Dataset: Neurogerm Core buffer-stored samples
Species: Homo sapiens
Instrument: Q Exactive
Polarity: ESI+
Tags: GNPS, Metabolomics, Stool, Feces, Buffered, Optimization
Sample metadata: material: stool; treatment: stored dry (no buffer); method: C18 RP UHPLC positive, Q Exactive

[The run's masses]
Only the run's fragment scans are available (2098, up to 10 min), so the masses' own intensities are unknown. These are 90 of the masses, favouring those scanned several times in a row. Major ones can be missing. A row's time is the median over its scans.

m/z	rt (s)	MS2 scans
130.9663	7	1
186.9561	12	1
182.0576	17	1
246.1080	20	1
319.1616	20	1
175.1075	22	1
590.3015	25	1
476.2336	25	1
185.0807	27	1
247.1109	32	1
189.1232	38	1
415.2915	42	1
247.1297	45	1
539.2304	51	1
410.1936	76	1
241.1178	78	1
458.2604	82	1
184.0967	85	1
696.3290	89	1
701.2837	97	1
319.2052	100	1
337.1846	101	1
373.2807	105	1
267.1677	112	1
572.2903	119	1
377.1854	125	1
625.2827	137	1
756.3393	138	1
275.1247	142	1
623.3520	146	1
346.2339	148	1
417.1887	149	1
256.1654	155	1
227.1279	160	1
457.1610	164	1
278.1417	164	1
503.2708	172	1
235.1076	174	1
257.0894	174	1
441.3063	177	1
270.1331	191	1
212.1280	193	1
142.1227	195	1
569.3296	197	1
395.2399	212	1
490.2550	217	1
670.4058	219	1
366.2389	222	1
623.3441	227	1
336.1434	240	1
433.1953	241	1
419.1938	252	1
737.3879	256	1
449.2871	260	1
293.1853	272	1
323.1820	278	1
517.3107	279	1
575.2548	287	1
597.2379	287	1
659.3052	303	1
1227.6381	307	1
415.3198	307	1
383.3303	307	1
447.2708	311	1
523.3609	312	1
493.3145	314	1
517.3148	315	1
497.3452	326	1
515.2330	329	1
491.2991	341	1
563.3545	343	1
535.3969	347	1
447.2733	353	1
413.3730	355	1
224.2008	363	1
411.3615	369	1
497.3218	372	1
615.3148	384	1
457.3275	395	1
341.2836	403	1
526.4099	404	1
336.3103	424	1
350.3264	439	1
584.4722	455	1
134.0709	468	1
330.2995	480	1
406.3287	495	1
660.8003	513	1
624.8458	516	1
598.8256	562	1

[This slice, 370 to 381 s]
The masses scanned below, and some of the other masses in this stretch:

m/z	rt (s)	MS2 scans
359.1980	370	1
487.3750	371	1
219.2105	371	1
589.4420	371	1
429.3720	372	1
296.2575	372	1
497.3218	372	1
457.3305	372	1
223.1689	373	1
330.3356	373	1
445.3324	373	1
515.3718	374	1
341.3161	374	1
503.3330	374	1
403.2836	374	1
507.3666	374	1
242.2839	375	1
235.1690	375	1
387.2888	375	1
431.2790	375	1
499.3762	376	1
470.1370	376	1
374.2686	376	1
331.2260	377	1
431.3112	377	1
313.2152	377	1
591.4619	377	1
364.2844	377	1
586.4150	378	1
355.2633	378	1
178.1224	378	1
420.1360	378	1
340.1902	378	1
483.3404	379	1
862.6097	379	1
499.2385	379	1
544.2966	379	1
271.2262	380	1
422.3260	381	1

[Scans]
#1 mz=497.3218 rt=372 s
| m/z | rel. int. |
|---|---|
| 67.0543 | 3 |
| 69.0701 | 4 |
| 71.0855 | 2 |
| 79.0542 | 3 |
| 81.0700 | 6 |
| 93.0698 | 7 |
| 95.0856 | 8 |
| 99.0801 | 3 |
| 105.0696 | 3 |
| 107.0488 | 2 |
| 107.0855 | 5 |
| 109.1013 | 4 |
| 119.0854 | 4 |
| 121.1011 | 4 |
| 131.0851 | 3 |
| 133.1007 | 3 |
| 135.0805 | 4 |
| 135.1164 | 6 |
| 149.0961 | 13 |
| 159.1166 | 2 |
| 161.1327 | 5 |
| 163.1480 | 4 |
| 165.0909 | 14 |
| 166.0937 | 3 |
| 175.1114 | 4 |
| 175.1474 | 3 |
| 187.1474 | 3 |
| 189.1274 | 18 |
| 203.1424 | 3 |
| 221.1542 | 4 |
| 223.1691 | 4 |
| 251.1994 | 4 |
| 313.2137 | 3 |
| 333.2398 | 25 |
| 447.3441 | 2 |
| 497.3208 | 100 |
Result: Candidate ion formulas, none certain: C26H45N2O7+, score 0.28. Fragments with one fitting formula: 163.1480 C12H19+, 161.1327 C12H17+, 159.1166 C12H15+, 135.1164 C10H15+, 133.1007 C10H13+, 131.0851 C10H11+, 121.1011 C9H13+, 119.0854 C9H11+, 109.1013 C8H13+, 107.0855 C8H11+, 105.0696 C8H9+, 95.0856 C7H11+, 93.0698 C7H9+, 81.0700 C6H9+, 79.0542 C6H7+, 71.0855 C5H11+, 69.0701 C5H9+, 67.0543 C5H7+.

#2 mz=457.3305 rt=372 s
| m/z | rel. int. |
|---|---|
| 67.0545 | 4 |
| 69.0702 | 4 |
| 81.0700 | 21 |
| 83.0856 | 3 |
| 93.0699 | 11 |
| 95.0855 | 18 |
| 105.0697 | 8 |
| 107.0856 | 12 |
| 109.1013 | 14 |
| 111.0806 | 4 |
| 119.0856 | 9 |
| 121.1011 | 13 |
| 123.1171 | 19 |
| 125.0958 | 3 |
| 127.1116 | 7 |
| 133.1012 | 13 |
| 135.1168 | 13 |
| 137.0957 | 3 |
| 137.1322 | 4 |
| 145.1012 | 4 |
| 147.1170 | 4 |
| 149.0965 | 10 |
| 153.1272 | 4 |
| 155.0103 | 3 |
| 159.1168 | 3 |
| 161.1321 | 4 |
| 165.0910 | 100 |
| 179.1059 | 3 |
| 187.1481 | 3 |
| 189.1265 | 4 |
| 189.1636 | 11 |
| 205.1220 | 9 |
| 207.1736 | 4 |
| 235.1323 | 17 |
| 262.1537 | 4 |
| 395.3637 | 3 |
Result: Tentative composition C29H45O4+. Likely class: Prenol lipids.
Candidates for C29H44O4 [M+H]+, with the chance of each: CC(=CCCC(C)=CCCC1(C)CCc2c(C)c(O)c(C)c(C)c2O1)CCC=C(CO)CO: 0.21 | CC(=CCCC1(C)CCc2c(C)c(O)c(C)c(C)c2O1)CCC=C(C)CCCC(C)C(=O)O (in silico): 0.07 | none of these: 0.72
Peaks: 69.0702 C5H9+ | 81.0700 C6H9+ | 93.0699 C7H9+ | 95.0855 C7H11+ | 105.0697 C8H9+ | 107.0856 C8H11+ | 109.1013 C8H13+ | 119.0856 C9H11+ | 121.1011 C9H13+ | 123.1171 C9H15+ | 127.1116 C8H15O+ | 133.1012 C10H13+ | 135.1168 C10H15+ | 145.1012 C11H13+ | 147.1170 C11H15+ | 149.0965 C10H13O+ | 165.0910 C10H13O2+ | 189.1636 C14H21+ | 205.1220 C13H17O2+ | 207.1736 C14H23O+ | 235.1323 C14H19O3+

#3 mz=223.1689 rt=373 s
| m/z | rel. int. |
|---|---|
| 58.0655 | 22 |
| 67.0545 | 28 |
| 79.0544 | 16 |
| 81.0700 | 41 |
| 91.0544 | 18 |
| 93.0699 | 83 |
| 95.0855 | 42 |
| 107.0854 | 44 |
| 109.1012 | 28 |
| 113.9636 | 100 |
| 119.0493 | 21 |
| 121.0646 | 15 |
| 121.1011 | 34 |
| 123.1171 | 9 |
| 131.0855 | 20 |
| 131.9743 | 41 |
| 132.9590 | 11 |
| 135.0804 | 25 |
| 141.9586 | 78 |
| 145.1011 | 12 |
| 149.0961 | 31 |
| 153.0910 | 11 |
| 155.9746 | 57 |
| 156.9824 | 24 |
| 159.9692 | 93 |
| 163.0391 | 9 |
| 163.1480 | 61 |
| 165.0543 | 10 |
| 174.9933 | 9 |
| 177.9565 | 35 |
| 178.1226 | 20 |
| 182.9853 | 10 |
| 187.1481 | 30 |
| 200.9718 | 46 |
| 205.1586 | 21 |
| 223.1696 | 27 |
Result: Tentative composition C14H23O2+.
Peaks: 67.0545 C5H7+ | 79.0544 C6H7+ | 81.0700 C6H9+ | 91.0544 C7H7+ | 93.0699 C7H9+ | 95.0855 C7H11+ | 107.0854 C8H11+ | 109.1012 C8H13+ | 119.0493 C8H7O+ | 121.0646 C8H9O+ | 121.1011 C9H13+ | 123.1171 C9H15+ | 135.0804 C9H11O+ | 145.1011 C11H13+ | 149.0961 C10H13O+ | 153.0910 C9H13O2+ | 163.1480 C12H19+ | 187.1481 C14H19+ | 205.1586 C14H21O+ | 223.1696 precursor

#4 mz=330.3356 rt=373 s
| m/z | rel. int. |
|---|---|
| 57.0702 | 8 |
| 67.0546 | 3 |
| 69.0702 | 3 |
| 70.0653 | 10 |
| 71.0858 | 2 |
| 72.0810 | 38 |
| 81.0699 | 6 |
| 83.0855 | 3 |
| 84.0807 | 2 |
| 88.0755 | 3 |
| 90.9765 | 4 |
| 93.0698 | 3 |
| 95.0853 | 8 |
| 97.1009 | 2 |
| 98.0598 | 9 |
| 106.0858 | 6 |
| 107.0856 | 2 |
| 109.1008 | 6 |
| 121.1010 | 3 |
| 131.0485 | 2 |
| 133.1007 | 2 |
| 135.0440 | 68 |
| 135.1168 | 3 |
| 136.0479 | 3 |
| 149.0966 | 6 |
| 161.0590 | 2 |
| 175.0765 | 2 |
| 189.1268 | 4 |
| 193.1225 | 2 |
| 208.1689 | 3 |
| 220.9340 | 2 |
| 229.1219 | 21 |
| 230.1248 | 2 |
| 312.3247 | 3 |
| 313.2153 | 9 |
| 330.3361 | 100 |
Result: Ion formula C20H44NO2+; adduct and structure open.

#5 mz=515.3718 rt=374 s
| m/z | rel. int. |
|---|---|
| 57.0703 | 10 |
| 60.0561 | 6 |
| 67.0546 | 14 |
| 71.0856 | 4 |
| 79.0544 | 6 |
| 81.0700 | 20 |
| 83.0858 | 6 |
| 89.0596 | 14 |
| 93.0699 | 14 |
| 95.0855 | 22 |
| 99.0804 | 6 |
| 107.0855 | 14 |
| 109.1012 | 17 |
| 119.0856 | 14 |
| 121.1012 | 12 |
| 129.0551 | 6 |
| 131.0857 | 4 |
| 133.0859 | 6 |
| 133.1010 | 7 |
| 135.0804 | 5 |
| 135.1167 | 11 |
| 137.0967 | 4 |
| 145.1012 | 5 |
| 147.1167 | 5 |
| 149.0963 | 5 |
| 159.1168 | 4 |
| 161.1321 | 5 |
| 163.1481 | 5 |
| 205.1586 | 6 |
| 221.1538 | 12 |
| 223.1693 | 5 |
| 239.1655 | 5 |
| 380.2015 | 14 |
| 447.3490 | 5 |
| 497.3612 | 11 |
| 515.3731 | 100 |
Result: Ion formula C32H51O5+; adduct and structure open.
Peaks: 57.0703 C4H9+ | 67.0546 C5H7+ | 71.0856 C5H11+ | 79.0544 C6H7+ | 81.0700 C6H9+ | 83.0858 C6H11+ | 93.0699 C7H9+ | 95.0855 C7H11+ | 99.0804 C6H11O+ | 107.0855 C8H11+ | 109.1012 C8H13+ | 119.0856 C9H11+ | 121.1012 C9H13+ | 129.0551 C6H9O3+ | 131.0857 C10H11+ | 133.1010 C10H13+ | 135.0804 C9H11O+ | 135.1167 C10H15+ | 137.0967 C9H13O+ | 145.1012 C11H13+ | 147.1167 C11H15+ | 149.0963 C10H13O+ | 159.1168 C12H15+ | 161.1321 C12H17+ | 163.1481 C12H19+ | 205.1586 C14H21O+ | 221.1538 C14H21O2+ | 223.1693 C14H23O2+ | 239.1655 C14H23O3+ | 447.3490 C28H47O4+ | 497.3612 C32H49O4+ | 515.3731 precursor

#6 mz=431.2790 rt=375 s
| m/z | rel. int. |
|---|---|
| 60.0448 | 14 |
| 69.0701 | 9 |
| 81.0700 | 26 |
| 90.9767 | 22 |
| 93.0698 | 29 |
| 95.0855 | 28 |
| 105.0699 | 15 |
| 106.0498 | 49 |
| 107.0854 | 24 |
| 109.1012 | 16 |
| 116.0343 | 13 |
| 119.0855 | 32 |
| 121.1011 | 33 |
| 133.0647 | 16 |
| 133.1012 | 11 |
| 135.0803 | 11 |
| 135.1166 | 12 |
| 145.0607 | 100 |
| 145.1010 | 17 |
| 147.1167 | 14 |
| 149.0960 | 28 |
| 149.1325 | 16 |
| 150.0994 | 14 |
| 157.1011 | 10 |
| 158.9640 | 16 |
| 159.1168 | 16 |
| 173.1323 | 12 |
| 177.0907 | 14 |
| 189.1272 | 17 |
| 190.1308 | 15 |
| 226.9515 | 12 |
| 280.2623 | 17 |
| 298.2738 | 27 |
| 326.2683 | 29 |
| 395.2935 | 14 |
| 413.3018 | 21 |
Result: Fragments with one fitting formula: 173.1323 C13H17+, 159.1168 C12H15+, 157.1011 C12H13+, 149.1325 C11H17+, 147.1167 C11H15+, 145.1010 C11H13+, 145.0607 C5H9N2O3+, 135.1166 C10H15+, 133.1012 C10H13+, 121.1011 C9H13+, 119.0855 C9H11+, 116.0343 C4H6NO3+, 109.1012 C8H13+, 107.0854 C8H11+, 106.0498 C3H8NO3+, 105.0699 C8H9+, 95.0855 C7H11+, 93.0698 C7H9+, 81.0700 C6H9+, 69.0701 C5H9+, 60.0448 C2H6NO+.

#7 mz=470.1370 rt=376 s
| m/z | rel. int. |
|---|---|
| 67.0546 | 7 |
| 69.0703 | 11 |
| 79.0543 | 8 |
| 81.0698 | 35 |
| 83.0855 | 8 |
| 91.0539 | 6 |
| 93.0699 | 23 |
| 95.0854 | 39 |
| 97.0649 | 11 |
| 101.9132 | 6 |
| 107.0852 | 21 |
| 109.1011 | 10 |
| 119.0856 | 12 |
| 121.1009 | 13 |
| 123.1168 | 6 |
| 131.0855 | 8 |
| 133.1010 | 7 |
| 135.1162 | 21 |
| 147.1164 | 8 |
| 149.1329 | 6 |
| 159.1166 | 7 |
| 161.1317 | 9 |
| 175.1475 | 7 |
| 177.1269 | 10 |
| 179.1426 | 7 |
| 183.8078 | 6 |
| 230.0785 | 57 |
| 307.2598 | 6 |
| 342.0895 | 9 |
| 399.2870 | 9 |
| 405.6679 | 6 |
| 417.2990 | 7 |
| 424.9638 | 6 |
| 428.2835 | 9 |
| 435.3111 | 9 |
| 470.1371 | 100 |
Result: Fragments with one fitting formula: 161.1317 C12H17+, 159.1166 C12H15+, 149.1329 C11H17+, 147.1164 C11H15+, 135.1162 C10H15+, 133.1010 C10H13+, 131.0855 C10H11+, 123.1168 C9H15+, 121.1009 C9H13+, 119.0856 C9H11+, 109.1011 C8H13+, 107.0852 C8H11+, 95.0854 C7H11+, 93.0699 C7H9+, 91.0539 C7H7+, 83.0855 C6H11+, 81.0698 C6H9+, 79.0543 C6H7+, 69.0703 C5H9+, 67.0546 C5H7+.

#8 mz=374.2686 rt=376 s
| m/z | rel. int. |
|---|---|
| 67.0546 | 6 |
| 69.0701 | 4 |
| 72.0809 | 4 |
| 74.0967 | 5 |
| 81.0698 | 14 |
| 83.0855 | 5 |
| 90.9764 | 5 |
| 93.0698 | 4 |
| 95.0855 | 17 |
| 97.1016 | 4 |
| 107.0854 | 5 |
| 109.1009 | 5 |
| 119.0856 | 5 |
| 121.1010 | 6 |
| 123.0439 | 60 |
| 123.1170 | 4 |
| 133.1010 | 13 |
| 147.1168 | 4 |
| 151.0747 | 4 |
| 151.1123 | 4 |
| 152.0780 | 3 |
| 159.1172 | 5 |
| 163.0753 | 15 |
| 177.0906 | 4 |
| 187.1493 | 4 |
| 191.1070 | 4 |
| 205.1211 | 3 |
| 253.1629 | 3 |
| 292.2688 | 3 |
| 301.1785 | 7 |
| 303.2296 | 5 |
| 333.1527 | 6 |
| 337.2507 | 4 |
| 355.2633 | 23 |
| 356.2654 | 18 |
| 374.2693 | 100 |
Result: Ion formula C23H36NO3+; adduct and structure open. Likely class: Phenols. A better scan would help confirm this.
Peaks: 67.0546 C5H7+ | 69.0701 C5H9+ | 72.0809 C4H10N+ | 74.0967 C4H12N+ | 81.0698 C6H9+ | 83.0855 C6H11+ | 93.0698 C7H9+ | 95.0855 C7H11+ | 97.1016 C7H13+ | 107.0854 C8H11+ | 109.1009 C8H13+ | 119.0856 C9H11+ | 121.1010 C9H13+ | 123.0439 C7H7O2+ | 123.1170 C9H15+ | 133.1010 C10H13+ | 147.1168 C11H15+ | 151.0747 C9H11O2+ | 151.1123 C10H15O+ | 159.1172 C12H15+ | 163.0753 C10H11O2+ | 177.0906 C11H13O2+ | 191.1070 C12H15O2+ | 205.1211 C13H17O2+ | 301.1785 C19H25O3+ | 374.2693 precursor

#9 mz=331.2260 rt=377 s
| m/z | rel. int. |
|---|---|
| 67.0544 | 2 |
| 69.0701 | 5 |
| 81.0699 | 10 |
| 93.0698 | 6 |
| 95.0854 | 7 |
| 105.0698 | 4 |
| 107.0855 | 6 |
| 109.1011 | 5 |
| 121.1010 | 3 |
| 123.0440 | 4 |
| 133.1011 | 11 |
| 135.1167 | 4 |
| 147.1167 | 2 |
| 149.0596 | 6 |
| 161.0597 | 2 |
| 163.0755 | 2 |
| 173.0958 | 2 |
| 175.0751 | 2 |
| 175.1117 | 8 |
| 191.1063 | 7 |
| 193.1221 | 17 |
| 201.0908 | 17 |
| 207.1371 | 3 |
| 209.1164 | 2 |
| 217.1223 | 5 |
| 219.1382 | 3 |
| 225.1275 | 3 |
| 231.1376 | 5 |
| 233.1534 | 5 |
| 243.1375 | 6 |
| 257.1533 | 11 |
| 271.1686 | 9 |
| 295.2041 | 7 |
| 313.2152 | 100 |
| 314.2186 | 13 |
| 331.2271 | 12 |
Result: Tentatively 11-Hydroxy-THC, CCCCCc1cc(O)c2c(c1)OC(C)(C)C1CCC(CO)=CC21 or a related isomer (C21H30O3, [M+H]+).
Candidates for C21H30O3 [M+H]+, with the chance of each: 11-Hydroxy-THC, CCCCCc1cc(O)c2c(c1)OC(C)(C)C1CCC(CO)=CC21: 0.37 | 7-Hydroxycannabidiol, C=C(C)C1CCC(CO)=CC1c1c(O)cc(CCCCC)cc1O: 0.18 | 8-Hydroxy-delta-9-THC, CCCCCc1cc(O)c2c(c1)OC(C)(C)C1CC(O)C(C)=CC21: 0.11 | 6beta-hydroxycannabidiol, C=C(C)C1CC(O)C(C)=CC1c1c(O)cc(CCCCC)cc1O: 0.09 | CCCCCc1cc(O)c2c(c1)OC(C)(C)C1CC=C(C)C(O)C21: 0.04 | none of these: 0.21
Peaks: 69.0701 C5H9+ | 81.0699 C6H9+ | 93.0698 C7H9+ | 95.0854 C7H11+ | 105.0698 C8H9+ | 107.0855 C8H11+ | 109.1011 C8H13+ | 133.1011 C10H13+ | 149.0596 C9H9O2+ | 175.1117 C12H15O+ | 191.1063 C12H15O2+ | 193.1221 C12H17O2+ | 201.0908 C13H13O2+ | 217.1223 C14H17O2+ | 231.1376 C15H19O2+ | 233.1534 C15H21O2+ | 243.1375 C16H19O2+ | 257.1533 C17H21O2+ | 271.1686 C18H23O2+ | 295.2041 C21H27O+ | 313.2152 C21H29O2+ | 331.2271 precursor

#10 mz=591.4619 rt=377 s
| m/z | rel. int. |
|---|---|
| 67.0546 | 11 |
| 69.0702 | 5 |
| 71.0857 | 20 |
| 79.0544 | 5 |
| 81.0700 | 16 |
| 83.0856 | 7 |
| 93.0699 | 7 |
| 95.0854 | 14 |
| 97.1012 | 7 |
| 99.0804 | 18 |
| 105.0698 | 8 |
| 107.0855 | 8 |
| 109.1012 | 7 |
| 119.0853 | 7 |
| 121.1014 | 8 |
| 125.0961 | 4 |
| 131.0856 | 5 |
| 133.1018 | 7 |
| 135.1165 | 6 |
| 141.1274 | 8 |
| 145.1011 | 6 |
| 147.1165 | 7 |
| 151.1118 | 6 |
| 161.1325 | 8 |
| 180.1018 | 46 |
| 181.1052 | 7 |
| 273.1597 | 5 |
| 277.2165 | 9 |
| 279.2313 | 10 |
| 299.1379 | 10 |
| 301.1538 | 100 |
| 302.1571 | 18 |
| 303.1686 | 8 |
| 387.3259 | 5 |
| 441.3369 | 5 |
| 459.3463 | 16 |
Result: Tentative composition C36H63O6+. Some main peaks are unassigned, so the spectrum may be mixed.

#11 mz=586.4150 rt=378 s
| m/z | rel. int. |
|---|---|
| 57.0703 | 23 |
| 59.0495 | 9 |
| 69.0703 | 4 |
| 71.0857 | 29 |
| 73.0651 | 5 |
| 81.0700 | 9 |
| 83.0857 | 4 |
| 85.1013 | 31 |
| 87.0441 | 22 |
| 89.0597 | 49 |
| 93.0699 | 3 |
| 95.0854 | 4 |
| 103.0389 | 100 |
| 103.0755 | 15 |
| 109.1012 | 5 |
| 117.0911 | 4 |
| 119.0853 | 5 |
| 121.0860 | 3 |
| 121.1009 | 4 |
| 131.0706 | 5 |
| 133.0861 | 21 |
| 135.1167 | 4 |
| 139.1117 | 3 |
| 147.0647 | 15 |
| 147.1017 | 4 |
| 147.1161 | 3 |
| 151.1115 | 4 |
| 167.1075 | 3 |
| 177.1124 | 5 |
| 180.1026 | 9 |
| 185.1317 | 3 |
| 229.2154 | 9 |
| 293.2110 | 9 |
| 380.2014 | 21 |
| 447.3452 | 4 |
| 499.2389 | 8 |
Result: Tentatively CCCCCCCCCCOCCOCCOCCOCCOCCOCCOCCOCCOCC(=O)O or a related isomer (C28H56O11, [M+NH4]+). Likely class: Carboxylic acids and derivatives.
Peaks: 57.0703 C4H9+ | 59.0495 C3H7O+ | 69.0703 C5H9+ | 71.0857 C5H11+ | 73.0651 C4H9O+ | 81.0700 C6H9+ | 85.1013 C6H13+ | 87.0441 C4H7O2+ | 89.0597 C4H9O2+ | 103.0389 C4H7O3+ | 103.0755 C5H11O2+ | 109.1012 C8H13+ | 119.0853 C9H11+ | 131.0706 C6H11O3+ | 133.0861 C6H13O3+ | 147.0647 C6H11O4+ | 147.1017 C7H15O3+ | 151.1115 C10H15O+ | 177.1124 C8H17O4+ | 180.1026 C10H14NO2+ | 229.2154 C14H29O2+ | 293.2110 C18H29O3+

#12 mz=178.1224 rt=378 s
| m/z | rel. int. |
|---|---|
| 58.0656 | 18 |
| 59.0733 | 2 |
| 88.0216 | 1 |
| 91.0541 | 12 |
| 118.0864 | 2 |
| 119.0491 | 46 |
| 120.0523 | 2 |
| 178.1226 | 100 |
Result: Ion formula C11H16NO+; adduct and structure open. Likely class: Benzene and substituted derivatives.
Candidates for C11H16NO [M]+, with the chance of each: (3-formylphenyl)methyl-trimethylazanium, C[N+](C)(C)Cc1cccc(C=O)c1: 0.34 | (2-formylphenyl)methyl-trimethylazanium, C[N+](C)(C)Cc1ccccc1C=O: 0.27 | trimethyl(phenacyl)azanium, C[N+](C)(C)CC(=O)c1ccccc1: 0.16 | (4-formylphenyl)methyl-trimethylazanium, C[N+](C)(C)Cc1ccc(C=O)cc1: 0.04 | none of these: 0.19
Peaks: 58.0656 C3H8N+ | 91.0541 C7H7+ | 119.0491 C8H7O+ | 178.1226 precursor

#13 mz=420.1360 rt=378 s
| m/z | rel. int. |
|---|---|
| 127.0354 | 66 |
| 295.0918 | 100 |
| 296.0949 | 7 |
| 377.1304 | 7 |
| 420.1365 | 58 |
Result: Likely Dolutegravir, CC1CCOC2Cn3cc(C(=O)NCc4ccc(F)cc4F)c(=O)c(O)c3C(=O)N12 (C20H19F2N3O5, [M+H]+). Likely class: Pyridines and derivatives.
Candidates for C20H19F2N3O5 [M+H]+, with the chance of each: Dolutegravir, CC1CCOC2Cn3cc(C(=O)NCc4ccc(F)cc4F)c(=O)c(O)c3C(=O)N12: 0.86 | COc1c2n(cc(C(=O)NCc3ccc(F)cc3F)c1=O)CC1OCC(C)N1C2=O: 0.05 | none of these: 0.09
Peaks: 295.0918 C19H13F2O+ | 377.1304 C19H19F2N2O4+ | 420.1365 precursor

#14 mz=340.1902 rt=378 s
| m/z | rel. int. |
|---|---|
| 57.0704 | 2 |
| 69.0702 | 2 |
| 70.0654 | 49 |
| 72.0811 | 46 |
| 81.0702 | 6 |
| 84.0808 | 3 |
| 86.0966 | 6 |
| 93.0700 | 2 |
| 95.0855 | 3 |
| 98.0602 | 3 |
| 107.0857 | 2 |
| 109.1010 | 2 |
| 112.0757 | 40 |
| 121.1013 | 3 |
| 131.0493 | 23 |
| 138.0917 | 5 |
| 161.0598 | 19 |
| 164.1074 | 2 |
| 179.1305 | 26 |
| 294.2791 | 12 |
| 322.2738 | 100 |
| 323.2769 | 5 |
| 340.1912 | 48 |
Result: Ion formula C21H26NO3+; adduct and structure open. Likely class: Benzodioxoles. A better scan would help confirm this.
Peaks: 70.0654 C4H8N+ | 72.0811 C4H10N+ | 81.0702 C6H9+ | 86.0966 C5H12N+ | 112.0757 C6H10NO+ | 131.0493 C9H7O+ | 138.0917 C8H12NO+ | 161.0598 C10H9O2+ | 179.1305 C11H17NO+• | 340.1912 precursor

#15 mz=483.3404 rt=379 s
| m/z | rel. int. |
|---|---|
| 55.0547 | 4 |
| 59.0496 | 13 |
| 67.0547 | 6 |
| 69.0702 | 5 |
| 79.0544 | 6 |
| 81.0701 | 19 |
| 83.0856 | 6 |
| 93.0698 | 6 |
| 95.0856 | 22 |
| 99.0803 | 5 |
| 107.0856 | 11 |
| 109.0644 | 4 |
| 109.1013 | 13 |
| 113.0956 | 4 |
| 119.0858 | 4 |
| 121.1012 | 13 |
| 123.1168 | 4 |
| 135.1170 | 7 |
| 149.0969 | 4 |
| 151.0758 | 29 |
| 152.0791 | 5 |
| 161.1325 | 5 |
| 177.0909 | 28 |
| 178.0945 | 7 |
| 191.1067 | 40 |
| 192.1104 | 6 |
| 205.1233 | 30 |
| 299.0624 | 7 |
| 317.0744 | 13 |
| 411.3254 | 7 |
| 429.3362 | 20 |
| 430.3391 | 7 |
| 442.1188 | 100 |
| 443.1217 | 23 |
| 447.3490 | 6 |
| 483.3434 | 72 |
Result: Fragments with one fitting formula: 135.1170 C10H15+, 121.1012 C9H13+, 109.1013 C8H13+, 107.0856 C8H11+, 95.0856 C7H11+, 93.0698 C7H9+, 83.0856 C6H11+, 81.0701 C6H9+, 79.0544 C6H7+, 69.0702 C5H9+, 67.0547 C5H7+, 59.0496 C3H7O+.

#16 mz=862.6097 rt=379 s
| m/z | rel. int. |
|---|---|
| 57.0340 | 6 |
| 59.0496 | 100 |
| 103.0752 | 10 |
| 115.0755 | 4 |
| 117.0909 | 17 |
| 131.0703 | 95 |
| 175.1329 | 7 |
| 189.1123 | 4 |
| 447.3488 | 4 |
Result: Fragments with one fitting formula: 59.0496 C3H7O+, 57.0340 C3H5O+.

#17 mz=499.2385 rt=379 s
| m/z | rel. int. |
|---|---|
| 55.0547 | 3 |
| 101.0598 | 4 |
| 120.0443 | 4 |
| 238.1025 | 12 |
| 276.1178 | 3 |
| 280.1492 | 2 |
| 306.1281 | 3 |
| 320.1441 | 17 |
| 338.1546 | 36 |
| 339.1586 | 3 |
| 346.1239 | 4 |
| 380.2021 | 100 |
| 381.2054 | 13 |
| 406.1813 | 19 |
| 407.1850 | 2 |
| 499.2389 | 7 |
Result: Likely CC(C)c1c(C(=O)Nc2ccccc2)c(-c2ccccc2)c(-c2ccc(F)cc2)n1CCCCC(=O)O (C31H31FN2O3, [M+H]+). Likely class: Pyrroles.
Candidates for C31H31FN2O3 [M+H]+, with the chance of each: CC(C)c1c(C(=O)Nc2ccccc2)c(-c2ccccc2)c(-c2ccc(F)cc2)n1CCCCC(=O)O: 0.74 | none of these: 0.26
Peaks: 238.1025 C16H13FN+ | 346.1239 C22H17FNO2+ | 499.2389 precursor

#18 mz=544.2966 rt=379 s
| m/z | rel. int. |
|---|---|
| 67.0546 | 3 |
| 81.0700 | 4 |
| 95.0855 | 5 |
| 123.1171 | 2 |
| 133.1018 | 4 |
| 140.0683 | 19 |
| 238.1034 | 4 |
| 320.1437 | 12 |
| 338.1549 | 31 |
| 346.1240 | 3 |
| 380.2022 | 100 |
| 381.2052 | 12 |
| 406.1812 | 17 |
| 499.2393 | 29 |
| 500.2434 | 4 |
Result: Mass differences fit C2H7N to 499.2393. Fragments with one fitting formula: 95.0855 C7H11+.

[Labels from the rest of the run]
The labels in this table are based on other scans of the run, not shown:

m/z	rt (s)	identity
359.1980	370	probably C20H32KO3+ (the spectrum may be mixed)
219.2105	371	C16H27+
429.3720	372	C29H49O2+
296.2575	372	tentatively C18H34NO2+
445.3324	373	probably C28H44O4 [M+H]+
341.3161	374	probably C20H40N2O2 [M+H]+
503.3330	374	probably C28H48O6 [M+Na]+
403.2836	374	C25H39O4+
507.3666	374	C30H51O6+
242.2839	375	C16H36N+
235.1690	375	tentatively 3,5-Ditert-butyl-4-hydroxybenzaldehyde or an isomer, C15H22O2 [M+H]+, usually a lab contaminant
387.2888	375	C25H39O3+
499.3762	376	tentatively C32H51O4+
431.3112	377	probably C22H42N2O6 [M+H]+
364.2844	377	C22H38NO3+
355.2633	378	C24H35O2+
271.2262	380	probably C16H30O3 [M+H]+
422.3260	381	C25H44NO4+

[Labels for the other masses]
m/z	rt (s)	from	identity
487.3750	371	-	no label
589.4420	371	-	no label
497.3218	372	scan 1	no label
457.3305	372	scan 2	tentatively C29H45O4+
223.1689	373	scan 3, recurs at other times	tentatively C14H23O2+ (perhaps background, or a peak's tail)
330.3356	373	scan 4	probably C20H44NO2+
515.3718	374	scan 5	C32H51O5+
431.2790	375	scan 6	no label
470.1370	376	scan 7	no label
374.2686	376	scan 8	probably C23H36NO3+
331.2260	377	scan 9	tentatively 11-Hydroxy-THC or an isomer, C21H30O3 [M+H]+
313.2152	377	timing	probably [M+H-H2O]+ of the molecule that gives 331.2260 (tentatively 11-Hydroxy-THC or an isomer)
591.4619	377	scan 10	tentatively C36H63O6+ (the spectrum may be mixed)
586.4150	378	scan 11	tentatively CCCCCCCCCCOCCOCCOCCOCCOCCOCCOCCOCCOCC(=O)O or an isomer, C28H56O11 [M+NH4]+, usually a lab contaminant
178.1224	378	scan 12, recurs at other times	C11H16NO+ (perhaps background, or a peak's tail)
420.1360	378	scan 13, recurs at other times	likely Dolutegravir, C20H19F2N3O5 [M+H]+ (perhaps background, or a peak's tail)
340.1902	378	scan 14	probably C21H26NO3+
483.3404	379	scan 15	no label
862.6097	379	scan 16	no label
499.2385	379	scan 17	likely CC(C)c1c(C(=O)Nc2ccccc2)c(-c2ccccc2)c(-c2ccc(F)cc2)n1CCCCC(=O)O, C31H31FN2O3 [M+H]+
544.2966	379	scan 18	no label

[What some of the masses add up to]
- At 377 s, 2 masses probably come from one molecule, tentatively 11-Hydroxy-THC or an isomer (C21H30O3): 331.2260 [M+H]+ and 313.2152 [M+H-H2O]+.